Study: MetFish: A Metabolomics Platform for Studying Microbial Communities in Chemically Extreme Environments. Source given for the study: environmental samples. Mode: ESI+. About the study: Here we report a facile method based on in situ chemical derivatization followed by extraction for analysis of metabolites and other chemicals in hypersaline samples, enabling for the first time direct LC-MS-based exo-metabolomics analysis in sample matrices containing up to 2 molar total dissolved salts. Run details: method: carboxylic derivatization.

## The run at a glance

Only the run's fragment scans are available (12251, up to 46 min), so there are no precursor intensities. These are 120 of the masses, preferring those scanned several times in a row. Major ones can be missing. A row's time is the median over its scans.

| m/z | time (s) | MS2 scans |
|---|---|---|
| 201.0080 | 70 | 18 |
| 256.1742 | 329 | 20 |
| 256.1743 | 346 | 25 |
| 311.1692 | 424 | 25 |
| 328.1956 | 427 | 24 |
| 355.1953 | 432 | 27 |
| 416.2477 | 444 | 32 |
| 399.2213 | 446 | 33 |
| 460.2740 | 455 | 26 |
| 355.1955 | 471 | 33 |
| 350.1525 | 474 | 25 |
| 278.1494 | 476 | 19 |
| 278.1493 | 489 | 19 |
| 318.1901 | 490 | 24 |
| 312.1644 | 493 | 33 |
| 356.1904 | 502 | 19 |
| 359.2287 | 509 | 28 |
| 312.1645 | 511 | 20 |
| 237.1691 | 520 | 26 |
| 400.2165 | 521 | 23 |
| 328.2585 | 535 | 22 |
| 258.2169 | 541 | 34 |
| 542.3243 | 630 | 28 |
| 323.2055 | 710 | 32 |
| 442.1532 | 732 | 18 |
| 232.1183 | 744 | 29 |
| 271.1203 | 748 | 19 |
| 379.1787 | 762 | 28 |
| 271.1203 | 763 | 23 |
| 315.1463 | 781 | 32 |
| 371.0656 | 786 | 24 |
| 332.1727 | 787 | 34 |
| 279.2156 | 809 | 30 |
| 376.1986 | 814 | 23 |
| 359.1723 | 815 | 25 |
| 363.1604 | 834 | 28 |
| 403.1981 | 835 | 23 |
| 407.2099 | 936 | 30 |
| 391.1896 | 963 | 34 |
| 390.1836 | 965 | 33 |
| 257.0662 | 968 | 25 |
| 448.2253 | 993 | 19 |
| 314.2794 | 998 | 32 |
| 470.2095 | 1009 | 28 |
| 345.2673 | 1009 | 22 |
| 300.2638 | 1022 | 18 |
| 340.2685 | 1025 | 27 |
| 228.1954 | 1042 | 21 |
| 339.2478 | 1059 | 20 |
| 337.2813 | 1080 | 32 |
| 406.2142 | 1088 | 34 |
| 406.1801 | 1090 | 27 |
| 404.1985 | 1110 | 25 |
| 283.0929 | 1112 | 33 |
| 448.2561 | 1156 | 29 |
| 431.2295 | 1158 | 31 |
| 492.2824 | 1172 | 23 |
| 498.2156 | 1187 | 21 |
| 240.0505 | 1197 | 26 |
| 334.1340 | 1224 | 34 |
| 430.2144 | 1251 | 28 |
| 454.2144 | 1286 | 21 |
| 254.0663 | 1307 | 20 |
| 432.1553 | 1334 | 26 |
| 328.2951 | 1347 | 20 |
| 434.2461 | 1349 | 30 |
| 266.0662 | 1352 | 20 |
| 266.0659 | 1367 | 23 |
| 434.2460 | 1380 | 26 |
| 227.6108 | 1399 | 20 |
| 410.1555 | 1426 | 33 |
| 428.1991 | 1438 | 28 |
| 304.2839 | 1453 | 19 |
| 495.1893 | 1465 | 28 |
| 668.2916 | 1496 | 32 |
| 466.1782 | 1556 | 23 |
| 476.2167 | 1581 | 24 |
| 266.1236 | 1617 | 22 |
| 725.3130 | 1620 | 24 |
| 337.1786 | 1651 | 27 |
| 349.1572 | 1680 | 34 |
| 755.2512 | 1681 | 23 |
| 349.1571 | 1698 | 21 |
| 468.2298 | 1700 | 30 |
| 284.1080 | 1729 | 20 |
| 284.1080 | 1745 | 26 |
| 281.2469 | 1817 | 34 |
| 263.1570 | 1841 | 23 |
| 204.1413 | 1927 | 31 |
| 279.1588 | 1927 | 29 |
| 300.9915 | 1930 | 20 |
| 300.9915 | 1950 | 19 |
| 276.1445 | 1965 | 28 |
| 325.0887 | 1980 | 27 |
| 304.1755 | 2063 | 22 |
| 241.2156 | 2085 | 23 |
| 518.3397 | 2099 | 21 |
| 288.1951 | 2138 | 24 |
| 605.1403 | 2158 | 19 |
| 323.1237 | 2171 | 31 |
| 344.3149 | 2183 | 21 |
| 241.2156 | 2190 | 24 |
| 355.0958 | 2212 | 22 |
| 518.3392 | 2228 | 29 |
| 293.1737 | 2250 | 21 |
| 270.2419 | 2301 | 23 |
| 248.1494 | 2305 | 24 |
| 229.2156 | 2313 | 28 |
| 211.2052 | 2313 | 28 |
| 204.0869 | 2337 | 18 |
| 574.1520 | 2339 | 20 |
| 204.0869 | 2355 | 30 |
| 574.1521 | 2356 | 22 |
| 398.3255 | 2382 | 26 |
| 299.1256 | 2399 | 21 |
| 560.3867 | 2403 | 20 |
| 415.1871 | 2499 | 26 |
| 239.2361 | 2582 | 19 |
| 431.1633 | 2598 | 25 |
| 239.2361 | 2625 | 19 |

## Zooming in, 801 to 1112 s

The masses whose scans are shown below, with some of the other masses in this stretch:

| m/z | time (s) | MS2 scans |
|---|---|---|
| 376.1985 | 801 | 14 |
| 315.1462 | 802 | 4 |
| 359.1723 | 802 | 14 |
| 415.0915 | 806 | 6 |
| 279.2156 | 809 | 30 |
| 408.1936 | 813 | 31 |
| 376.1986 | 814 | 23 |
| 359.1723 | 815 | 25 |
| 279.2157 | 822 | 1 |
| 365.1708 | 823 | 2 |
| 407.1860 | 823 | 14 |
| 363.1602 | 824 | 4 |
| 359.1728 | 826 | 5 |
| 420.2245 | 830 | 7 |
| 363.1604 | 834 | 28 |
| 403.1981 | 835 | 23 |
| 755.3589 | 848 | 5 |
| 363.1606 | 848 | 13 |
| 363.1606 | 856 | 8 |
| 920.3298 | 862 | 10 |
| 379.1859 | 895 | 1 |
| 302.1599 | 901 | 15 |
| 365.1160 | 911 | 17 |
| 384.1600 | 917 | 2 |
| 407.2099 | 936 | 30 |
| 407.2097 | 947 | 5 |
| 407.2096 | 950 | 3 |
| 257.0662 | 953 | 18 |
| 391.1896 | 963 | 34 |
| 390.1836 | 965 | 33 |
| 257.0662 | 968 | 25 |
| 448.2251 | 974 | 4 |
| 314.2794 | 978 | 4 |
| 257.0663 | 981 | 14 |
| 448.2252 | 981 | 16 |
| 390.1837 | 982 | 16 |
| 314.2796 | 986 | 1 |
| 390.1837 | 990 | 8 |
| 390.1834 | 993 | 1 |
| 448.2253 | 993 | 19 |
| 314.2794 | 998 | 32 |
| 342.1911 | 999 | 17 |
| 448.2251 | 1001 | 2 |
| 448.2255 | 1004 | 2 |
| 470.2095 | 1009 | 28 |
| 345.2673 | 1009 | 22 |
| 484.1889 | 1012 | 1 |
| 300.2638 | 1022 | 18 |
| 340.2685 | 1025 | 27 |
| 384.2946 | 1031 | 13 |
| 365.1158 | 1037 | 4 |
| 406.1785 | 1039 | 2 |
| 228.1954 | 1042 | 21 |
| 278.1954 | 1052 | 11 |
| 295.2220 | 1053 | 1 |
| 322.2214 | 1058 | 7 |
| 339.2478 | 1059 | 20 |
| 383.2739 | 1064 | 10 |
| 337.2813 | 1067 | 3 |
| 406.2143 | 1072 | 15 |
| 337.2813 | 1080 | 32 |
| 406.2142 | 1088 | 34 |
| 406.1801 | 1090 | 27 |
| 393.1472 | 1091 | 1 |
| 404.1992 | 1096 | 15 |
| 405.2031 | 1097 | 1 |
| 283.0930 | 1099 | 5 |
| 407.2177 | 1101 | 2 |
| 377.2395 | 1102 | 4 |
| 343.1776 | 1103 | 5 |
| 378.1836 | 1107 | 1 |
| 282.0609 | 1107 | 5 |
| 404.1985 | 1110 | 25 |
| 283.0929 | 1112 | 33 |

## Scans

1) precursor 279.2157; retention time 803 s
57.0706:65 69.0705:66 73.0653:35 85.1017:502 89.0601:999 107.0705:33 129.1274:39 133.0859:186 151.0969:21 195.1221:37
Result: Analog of Tetraethyleneglycol monobutyl ether (CCCCOCCOCCOCCOCCO); mass difference +28.0313, +C2H4. Ion C14H31O5+, neutral C14H30O5. The scaffold is a hypothesis.

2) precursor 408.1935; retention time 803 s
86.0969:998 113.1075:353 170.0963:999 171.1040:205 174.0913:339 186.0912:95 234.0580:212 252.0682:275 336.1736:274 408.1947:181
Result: C20H30N3O4S+; most likely C20H29N3O4S as [M+H]+. No structure assigned. Class: Naphthalenes.
Structure candidates for C20H29N3O4S [M+H]+, most likely first: CC(O)C(=O)NCCCCCNS(=O)(=O)c1cccc2c(N(C)C)cccc12 (in silico) (21%); other (79%)

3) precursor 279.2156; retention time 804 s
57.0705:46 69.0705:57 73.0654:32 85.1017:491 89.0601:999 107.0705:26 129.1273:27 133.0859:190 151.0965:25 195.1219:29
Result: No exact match. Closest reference: Tetraethyleneglycol monobutyl ether, CCCCOCCOCCOCCOCCO ([M+H]+ 251.1853), shifted by +28.0313 (+C2H4). Formula C14H30O5, [M+H]+. Treat the relationship as a lead only.

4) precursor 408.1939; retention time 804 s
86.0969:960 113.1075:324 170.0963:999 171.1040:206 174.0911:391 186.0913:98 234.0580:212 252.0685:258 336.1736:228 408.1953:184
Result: C20H30N3O4S+; most likely C20H29N3O4S as [M+H]+. No structure assigned.
Structure candidates for C20H29N3O4S [M+H]+, most likely first: CC(O)C(=O)NCCCCCNS(=O)(=O)c1cccc2c(N(C)C)cccc12 (in silico) (21%); other (79%)

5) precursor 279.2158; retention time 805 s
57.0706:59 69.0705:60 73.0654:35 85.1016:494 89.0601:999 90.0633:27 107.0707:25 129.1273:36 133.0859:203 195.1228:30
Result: Level 3: related to the [M+H]+ ion of Tetraethyleneglycol monobutyl ether, CCCCOCCOCCOCCOCCO, with +C2H4 (+28.0313 Da). That gives C14H30O5 ([M+H]+). The scaffold is a hypothesis.

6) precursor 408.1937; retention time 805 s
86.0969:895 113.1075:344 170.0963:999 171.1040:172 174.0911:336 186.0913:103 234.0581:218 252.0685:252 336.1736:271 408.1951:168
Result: C20H30N3O4S+; most likely C20H29N3O4S as [M+H]+. No structure assigned.
Structure candidates for C20H29N3O4S [M+H]+, most likely first: CC(O)C(=O)NCCCCCNS(=O)(=O)c1cccc2c(N(C)C)cccc12 (in silico) (21%); other (79%)

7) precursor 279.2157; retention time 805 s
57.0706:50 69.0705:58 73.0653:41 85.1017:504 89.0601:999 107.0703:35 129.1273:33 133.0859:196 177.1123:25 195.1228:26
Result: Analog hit: Tetraethyleneglycol monobutyl ether | CCCCOCCOCCOCCOCCO | [M+H]+ | delta +28.0313 | +C2H4. Likely C14H30O5, observed as [M+H]+. The formula is firmer than the structure.

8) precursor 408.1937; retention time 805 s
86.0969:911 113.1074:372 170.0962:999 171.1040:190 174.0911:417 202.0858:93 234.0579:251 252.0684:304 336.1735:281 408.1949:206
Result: C20H30N3O4S+; most likely C20H29N3O4S as [M+H]+. No structure assigned.
Structure candidates for C20H29N3O4S [M+H]+, most likely first: CC(O)C(=O)NCCCCCNS(=O)(=O)c1cccc2c(N(C)C)cccc12 (in silico) (21%); other (79%)

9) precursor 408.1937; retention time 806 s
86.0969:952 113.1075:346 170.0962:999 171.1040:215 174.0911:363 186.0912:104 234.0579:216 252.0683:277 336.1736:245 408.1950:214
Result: C20H30N3O4S+; most likely C20H29N3O4S as [M+H]+. No structure assigned.
Structure candidates for C20H29N3O4S [M+H]+, most likely first: CC(O)C(=O)NCCCCCNS(=O)(=O)c1cccc2c(N(C)C)cccc12 (in silico) (21%); other (79%)

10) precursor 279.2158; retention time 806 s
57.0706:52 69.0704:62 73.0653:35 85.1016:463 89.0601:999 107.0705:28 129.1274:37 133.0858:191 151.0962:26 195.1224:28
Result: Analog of Tetraethyleneglycol monobutyl ether (CCCCOCCOCCOCCOCCO); mass difference +28.0313, +C2H4. That gives C14H30O5 ([M+H]+). The formula is firmer than the structure.

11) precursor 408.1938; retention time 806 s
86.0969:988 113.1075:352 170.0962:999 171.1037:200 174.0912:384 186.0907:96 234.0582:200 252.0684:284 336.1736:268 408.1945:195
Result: C20H30N3O4S+; most likely C20H29N3O4S as [M+H]+. No structure assigned. Class: Naphthalenes.
Structure candidates for C20H29N3O4S [M+H]+, most likely first: CC(O)C(=O)NCCCCCNS(=O)(=O)c1cccc2c(N(C)C)cccc12 (in silico) (21%); other (79%)

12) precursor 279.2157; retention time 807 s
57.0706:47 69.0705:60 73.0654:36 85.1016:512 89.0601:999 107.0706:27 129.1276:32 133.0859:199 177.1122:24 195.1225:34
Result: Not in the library, but it fragments like Tetraethyleneglycol monobutyl ether (CCCCOCCOCCOCCOCCO) offset by +28.0313 = +C2H4. That gives C14H30O5 ([M+H]+). The formula is firmer than the structure.

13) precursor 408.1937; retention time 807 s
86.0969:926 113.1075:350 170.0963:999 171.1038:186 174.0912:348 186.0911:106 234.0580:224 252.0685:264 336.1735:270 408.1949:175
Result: C20H30N3O4S+; most likely C20H29N3O4S as [M+H]+. No structure assigned. Class: Naphthalenes.
Structure candidates for C20H29N3O4S [M+H]+, most likely first: CC(O)C(=O)NCCCCCNS(=O)(=O)c1cccc2c(N(C)C)cccc12 (in silico) (21%); other (79%)

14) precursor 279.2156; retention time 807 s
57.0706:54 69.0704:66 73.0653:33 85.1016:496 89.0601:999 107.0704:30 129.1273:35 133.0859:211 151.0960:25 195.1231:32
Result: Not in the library, but it fragments like Tetraethyleneglycol monobutyl ether (CCCCOCCOCCOCCOCCO) offset by +28.0313 = +C2H4. That gives C14H30O5 ([M+H]+). The formula is firmer than the structure.

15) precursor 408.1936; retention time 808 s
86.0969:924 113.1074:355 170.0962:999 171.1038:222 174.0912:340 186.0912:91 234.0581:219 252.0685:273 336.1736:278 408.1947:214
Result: C20H30N3O4S+; most likely C20H29N3O4S as [M+H]+. No structure assigned. Class: Naphthalenes.
Structure candidates for C20H29N3O4S [M+H]+, most likely first: CC(O)C(=O)NCCCCCNS(=O)(=O)c1cccc2c(N(C)C)cccc12 (in silico) (21%); other (79%)

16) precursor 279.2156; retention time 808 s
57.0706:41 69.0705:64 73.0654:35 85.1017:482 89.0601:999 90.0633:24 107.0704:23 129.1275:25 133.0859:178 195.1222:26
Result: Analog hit: Tetraethyleneglycol monobutyl ether | CCCCOCCOCCOCCOCCO | [M+H]+ | delta +28.0313 | +C2H4. That gives C14H30O5 ([M+H]+). The formula is firmer than the structure.

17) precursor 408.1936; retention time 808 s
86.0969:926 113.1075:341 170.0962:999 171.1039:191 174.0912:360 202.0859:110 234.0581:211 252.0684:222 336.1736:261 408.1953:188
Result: C20H30N3O4S+; most likely C20H29N3O4S as [M+H]+. No structure assigned.
Structure candidates for C20H29N3O4S [M+H]+, most likely first: CC(O)C(=O)NCCCCCNS(=O)(=O)c1cccc2c(N(C)C)cccc12 (in silico) (21%); other (79%)

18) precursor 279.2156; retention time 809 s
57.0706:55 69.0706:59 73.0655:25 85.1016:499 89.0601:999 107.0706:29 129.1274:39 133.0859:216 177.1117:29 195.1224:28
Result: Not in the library, but it fragments like Tetraethyleneglycol monobutyl ether (CCCCOCCOCCOCCOCCO) offset by +28.0313 = +C2H4. Ion C14H31O5+, neutral C14H30O5. The formula is firmer than the structure.

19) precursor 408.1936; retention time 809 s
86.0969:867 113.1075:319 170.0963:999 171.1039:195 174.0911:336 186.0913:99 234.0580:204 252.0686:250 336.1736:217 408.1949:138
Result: C20H30N3O4S+; most likely C20H29N3O4S as [M+H]+. No structure assigned.
Structure candidates for C20H29N3O4S [M+H]+, most likely first: CC(O)C(=O)NCCCCCNS(=O)(=O)c1cccc2c(N(C)C)cccc12 (in silico) (21%); other (79%)

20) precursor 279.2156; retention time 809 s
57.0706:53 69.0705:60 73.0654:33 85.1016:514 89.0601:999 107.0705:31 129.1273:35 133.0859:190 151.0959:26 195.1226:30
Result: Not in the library, but it fragments like Tetraethyleneglycol monobutyl ether (CCCCOCCOCCOCCOCCO) offset by +28.0313 = +C2H4. Formula C14H30O5, [M+H]+. The link is tentative.

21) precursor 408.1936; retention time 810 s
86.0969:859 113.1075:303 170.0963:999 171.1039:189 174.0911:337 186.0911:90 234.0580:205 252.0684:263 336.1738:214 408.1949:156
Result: C20H30N3O4S+; most likely C20H29N3O4S as [M+H]+. No structure assigned. Class: Naphthalenes.
Structure candidates for C20H29N3O4S [M+H]+, most likely first: CC(O)C(=O)NCCCCCNS(=O)(=O)c1cccc2c(N(C)C)cccc12 (in silico) (21%); other (79%)

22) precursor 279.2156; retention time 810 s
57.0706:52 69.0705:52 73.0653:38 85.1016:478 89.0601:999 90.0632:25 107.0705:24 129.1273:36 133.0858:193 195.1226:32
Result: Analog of Tetraethyleneglycol monobutyl ether (CCCCOCCOCCOCCOCCO); mass difference +28.0313, +C2H4. Ion C14H31O5+, neutral C14H30O5. The formula is firmer than the structure.

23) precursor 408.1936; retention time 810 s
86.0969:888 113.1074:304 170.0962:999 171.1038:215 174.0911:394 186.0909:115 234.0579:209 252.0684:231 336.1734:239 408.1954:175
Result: C20H30N3O4S+; most likely C20H29N3O4S as [M+H]+. No structure assigned. Class: Naphthalenes.
Structure candidates for C20H29N3O4S [M+H]+, most likely first: CC(O)C(=O)NCCCCCNS(=O)(=O)c1cccc2c(N(C)C)cccc12 (in silico) (21%); other (79%)

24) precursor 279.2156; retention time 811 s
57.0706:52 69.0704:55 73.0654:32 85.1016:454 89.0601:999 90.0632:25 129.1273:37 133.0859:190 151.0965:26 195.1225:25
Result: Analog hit: Tetraethyleneglycol monobutyl ether | CCCCOCCOCCOCCOCCO | [M+H]+ | delta +28.0313 | +C2H4. Ion C14H31O5+, neutral C14H30O5. The formula is firmer than the structure.

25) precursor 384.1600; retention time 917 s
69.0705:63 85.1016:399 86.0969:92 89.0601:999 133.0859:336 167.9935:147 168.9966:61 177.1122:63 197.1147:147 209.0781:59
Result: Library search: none. Formula candidates: C13H26N3O10+, score 0.35. By mass alone: 133.0859 C6H13O3+, 89.0601 C4H9O2+, 86.0969 C5H12N+, 85.1016 C6H13+, 69.0705 C5H9+. Often a marker: 133.0859 (polyethylene glycol unit), 89.0601 (polyethylene glycol unit); isomers are possible.

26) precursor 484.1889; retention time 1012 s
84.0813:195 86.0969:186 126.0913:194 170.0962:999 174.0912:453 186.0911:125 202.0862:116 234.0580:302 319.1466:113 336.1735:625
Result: Ion formula probably C25H30N3O5S+.

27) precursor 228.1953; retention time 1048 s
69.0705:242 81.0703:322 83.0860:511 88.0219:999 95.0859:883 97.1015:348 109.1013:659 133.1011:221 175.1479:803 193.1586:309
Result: C13H26NO2+; most likely C13H25NO2 as [M+H]+. No structure assigned.
Structure candidates for C13H25NO2 [M+H]+, most likely first: 13-aminotridec-8-enoic acid, NCCCCC=CCCCCCCC(=O)O (49%); other (51%)

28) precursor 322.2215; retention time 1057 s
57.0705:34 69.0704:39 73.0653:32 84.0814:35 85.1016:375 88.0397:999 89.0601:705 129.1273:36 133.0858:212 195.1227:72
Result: The ion is C15H32NO6+.

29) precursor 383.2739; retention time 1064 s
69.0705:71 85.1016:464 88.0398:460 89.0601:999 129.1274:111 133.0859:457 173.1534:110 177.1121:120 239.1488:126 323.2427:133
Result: C17H39N2O7+; most likely C17H35NO7 as [M+NH4]+. No structure assigned.
Structure candidates for C17H35NO7 [M+NH4]+, most likely first: CCCCCCOCCOCCOCCOCCOCCOC(N)=O (in silico) (20%); other (80%)

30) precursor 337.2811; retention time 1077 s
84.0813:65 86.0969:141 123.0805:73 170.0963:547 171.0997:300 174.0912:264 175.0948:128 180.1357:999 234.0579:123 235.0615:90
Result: The ion is C18H38N2NaO2+.

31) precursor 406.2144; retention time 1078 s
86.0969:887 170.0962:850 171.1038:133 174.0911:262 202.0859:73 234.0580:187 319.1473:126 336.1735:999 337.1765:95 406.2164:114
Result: The ion is C21H32N3O3S+.

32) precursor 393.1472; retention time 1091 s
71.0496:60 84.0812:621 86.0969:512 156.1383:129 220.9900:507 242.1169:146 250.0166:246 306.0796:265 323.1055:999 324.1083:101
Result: C19H25N2O5S+; most likely C19H24N2O5S as [M+H]+. No structure assigned.

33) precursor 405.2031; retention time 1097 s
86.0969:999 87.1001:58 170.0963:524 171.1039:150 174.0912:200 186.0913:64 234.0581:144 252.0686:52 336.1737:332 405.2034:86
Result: C21H30N3O3S+; most likely C21H29N3O3S as [M+H]+. No structure assigned. The selected precursor is its M+1 isotope peak.

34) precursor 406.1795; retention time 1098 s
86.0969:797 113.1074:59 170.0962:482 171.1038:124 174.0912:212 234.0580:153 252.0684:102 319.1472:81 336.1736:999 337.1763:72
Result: C20H28N3O4S+; most likely C20H27N3O4S as [M+H]+. No structure assigned.
Structure candidates for C20H27N3O4S [M+H]+, most likely first: CC(=O)C(=O)NCCCCCNS(=O)(=O)c1cccc2c(N(C)C)cccc12 (in silico) (13%); other (87%)

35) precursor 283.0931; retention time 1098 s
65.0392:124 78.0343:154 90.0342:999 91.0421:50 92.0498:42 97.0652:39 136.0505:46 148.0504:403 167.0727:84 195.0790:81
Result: Tentatively 1-(benzotriazol-1-yloxymethoxy)benzotriazole, c1ccc2c(c1)nnn2OCOn1nnc2ccccc21 or a related isomer (C13H10N6O2, [M+H]+).
Structure candidates for C13H10N6O2 [M+H]+, most likely first: 1-(benzotriazol-1-yloxymethoxy)benzotriazole, c1ccc2c(c1)nnn2OCOn1nnc2ccccc21 (43%); N,N'-bis(2,1,3-benzoxadiazol-4-yl)methanediamine, c1cc(NCNc2cccc3nonc23)c2nonc2c1 (6%); other (51%)

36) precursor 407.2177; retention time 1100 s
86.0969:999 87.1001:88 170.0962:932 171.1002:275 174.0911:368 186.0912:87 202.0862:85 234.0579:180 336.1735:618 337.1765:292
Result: C21H32N3O3S+; most likely C21H31N3O3S as [M+H]+. No structure assigned. The selected precursor is its M+1 isotope peak.

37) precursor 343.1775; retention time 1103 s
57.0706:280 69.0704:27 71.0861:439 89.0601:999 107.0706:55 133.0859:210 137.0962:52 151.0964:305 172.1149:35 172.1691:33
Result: Tentatively 2-[2-(2-octoxyethoxy)ethoxy]ethyl hydrogen sulfate, CCCCCCCCOCCOCCOCCOS(=O)(=O)O or a related isomer (C14H30O7S, [M+H]+).
Structure candidates for C14H30O7S [M+H]+, most likely first: 2-[2-(2-octoxyethoxy)ethoxy]ethyl hydrogen sulfate, CCCCCCCCOCCOCCOCCOS(=O)(=O)O (41%); other (59%)

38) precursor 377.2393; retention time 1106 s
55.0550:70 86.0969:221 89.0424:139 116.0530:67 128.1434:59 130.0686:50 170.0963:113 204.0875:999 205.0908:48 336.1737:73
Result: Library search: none. No confident formula. By mass alone: 128.1434 C8H18N+, 86.0969 C5H12N+. Often a marker: 86.0969 (leucine or isoleucine immonium); isomers are possible.

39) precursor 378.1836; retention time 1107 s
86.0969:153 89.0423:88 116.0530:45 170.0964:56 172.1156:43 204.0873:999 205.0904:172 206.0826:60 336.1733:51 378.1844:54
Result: The ion is C19H28N3O3S+. A better scan would help confirm this.

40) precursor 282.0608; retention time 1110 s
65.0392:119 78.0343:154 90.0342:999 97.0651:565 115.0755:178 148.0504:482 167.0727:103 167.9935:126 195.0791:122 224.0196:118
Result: C13H16NO2S2+; most likely C13H15NO2S2 as [M+H]+. No structure assigned. A better scan would help confirm this.
Structure candidates for C13H15NO2S2 [M+H]+, most likely first: CC(=O)CC(O)CCSc1nc2ccccc2s1 (in silico) (6%); CC(=O)CC(C)(O)CSc1nc2ccccc2s1 (in silico) (4%); other (90%)

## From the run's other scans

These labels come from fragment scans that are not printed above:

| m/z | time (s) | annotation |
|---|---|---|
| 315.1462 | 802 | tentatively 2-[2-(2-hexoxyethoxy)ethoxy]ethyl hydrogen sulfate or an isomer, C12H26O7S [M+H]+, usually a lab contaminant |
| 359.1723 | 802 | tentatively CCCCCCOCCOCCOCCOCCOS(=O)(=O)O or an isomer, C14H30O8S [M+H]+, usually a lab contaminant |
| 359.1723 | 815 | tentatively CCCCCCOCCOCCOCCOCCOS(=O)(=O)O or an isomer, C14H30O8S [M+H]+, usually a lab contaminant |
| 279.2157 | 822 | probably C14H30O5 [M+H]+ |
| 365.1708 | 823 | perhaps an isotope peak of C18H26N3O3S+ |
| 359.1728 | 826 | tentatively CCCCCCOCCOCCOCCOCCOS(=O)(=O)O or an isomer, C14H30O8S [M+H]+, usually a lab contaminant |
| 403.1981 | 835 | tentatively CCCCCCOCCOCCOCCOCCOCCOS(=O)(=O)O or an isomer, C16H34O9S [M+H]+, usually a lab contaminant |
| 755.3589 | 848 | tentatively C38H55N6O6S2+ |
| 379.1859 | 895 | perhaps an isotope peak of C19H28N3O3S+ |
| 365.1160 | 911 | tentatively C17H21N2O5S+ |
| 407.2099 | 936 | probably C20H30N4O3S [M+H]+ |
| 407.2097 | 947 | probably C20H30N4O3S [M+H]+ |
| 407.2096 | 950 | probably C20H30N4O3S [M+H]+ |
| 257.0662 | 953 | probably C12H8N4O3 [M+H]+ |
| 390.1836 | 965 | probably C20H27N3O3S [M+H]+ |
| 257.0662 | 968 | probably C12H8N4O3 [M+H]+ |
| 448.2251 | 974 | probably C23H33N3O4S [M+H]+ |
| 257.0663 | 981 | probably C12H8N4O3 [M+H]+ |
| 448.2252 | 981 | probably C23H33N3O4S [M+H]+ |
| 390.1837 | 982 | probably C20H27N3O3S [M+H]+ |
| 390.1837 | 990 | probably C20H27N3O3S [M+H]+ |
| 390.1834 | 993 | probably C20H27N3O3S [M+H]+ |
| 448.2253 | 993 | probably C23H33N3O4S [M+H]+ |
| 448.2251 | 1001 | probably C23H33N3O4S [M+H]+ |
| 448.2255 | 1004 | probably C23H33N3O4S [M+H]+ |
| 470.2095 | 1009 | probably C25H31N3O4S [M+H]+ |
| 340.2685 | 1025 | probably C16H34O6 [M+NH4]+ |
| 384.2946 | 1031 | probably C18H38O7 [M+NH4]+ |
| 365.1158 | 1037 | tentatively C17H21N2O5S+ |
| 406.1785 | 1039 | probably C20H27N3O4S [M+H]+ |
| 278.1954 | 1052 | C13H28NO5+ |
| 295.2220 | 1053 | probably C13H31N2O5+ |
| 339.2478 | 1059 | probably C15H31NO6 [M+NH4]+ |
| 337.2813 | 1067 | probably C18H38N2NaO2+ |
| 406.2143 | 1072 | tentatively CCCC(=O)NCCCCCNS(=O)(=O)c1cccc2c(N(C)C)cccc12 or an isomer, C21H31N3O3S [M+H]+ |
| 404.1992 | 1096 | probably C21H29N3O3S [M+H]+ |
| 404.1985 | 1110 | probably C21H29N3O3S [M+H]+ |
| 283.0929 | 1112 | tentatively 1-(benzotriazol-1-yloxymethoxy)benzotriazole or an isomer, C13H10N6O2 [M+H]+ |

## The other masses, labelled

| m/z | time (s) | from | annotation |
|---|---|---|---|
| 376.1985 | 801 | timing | probably [M+NH4]+ of the molecule that gives 359.1723 (tentatively CCCCCCOCCOCCOCCOCCOS(=O)(=O)O or an isomer), usually a lab contaminant |
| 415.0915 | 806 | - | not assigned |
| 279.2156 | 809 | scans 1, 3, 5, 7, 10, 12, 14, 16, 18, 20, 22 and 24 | probably C14H30O5 [M+H]+ |
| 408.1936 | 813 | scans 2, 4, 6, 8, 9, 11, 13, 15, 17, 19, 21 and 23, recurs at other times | probably C20H29N3O4S [M+H]+ (perhaps background, or a peak's tail) |
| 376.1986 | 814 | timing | probably [M+NH4]+ of the molecule that gives 359.1723 (tentatively CCCCCCOCCOCCOCCOCCOS(=O)(=O)O or an isomer), usually a lab contaminant |
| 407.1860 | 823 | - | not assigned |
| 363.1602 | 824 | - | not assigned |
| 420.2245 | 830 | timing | probably [M+NH4]+ of the molecule that gives 403.1981 (tentatively CCCCCCOCCOCCOCCOCCOCCOS(=O)(=O)O or an isomer), usually a lab contaminant |
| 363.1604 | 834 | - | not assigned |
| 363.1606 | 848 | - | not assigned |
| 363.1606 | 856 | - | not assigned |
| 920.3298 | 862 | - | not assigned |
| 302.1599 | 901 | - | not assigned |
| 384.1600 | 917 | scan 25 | not assigned |
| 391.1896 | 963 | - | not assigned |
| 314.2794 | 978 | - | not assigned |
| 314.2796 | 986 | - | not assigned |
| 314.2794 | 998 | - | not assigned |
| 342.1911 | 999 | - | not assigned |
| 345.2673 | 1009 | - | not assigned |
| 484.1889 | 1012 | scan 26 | tentatively C25H30N3O5S+ |
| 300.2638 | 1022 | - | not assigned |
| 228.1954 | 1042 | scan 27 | probably C13H25NO2 [M+H]+ |
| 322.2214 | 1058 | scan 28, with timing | probably [M+H]+ of the molecule that gives 339.2478 (C15H31NO6) |
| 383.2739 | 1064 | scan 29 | probably C17H35NO7 [M+NH4]+ |
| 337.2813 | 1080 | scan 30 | probably C18H38N2NaO2+ |
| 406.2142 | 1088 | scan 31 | C21H32N3O3S+ |
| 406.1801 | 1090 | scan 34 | probably C20H27N3O4S [M+H]+ |
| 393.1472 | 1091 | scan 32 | probably C19H24N2O5S [M+H]+ |
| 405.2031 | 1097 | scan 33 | perhaps an isotope peak of C21H30N3O3S+ |
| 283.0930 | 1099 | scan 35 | tentatively 1-(benzotriazol-1-yloxymethoxy)benzotriazole or an isomer, C13H10N6O2 [M+H]+ |
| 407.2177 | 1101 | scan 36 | perhaps an isotope peak of C21H32N3O3S+ |
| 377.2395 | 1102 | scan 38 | not assigned |
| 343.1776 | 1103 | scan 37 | tentatively 2-[2-(2-octoxyethoxy)ethoxy]ethyl hydrogen sulfate or an isomer, C14H30O7S [M+H]+, usually a lab contaminant |
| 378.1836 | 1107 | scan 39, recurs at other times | probably C19H28N3O3S+ (perhaps background, or a peak's tail) |
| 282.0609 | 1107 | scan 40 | probably C13H15NO2S2 [M+H]+ |

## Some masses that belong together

- At 802 s, 2 masses probably come from one molecule, tentatively CCCCCCOCCOCCOCCOCCOS(=O)(=O)O or an isomer (C14H30O8S), usually a lab contaminant: 359.1723 [M+H]+ and 376.1985 [M+NH4]+.
- At 815 s, 2 masses probably come from one molecule, tentatively CCCCCCOCCOCCOCCOCCOS(=O)(=O)O or an isomer (C14H30O8S), usually a lab contaminant: 359.1723 [M+H]+ and 376.1986 [M+NH4]+.
- At 835 s, 2 masses probably come from one molecule, tentatively CCCCCCOCCOCCOCCOCCOCCOS(=O)(=O)O or an isomer (C16H34O9S), usually a lab contaminant: 403.1981 [M+H]+ and 420.2245 [M+NH4]+.
- At 1059 s, 2 masses probably come from one molecule, C15H31NO6: 339.2478 [M+NH4]+ and 322.2214 [M+H]+.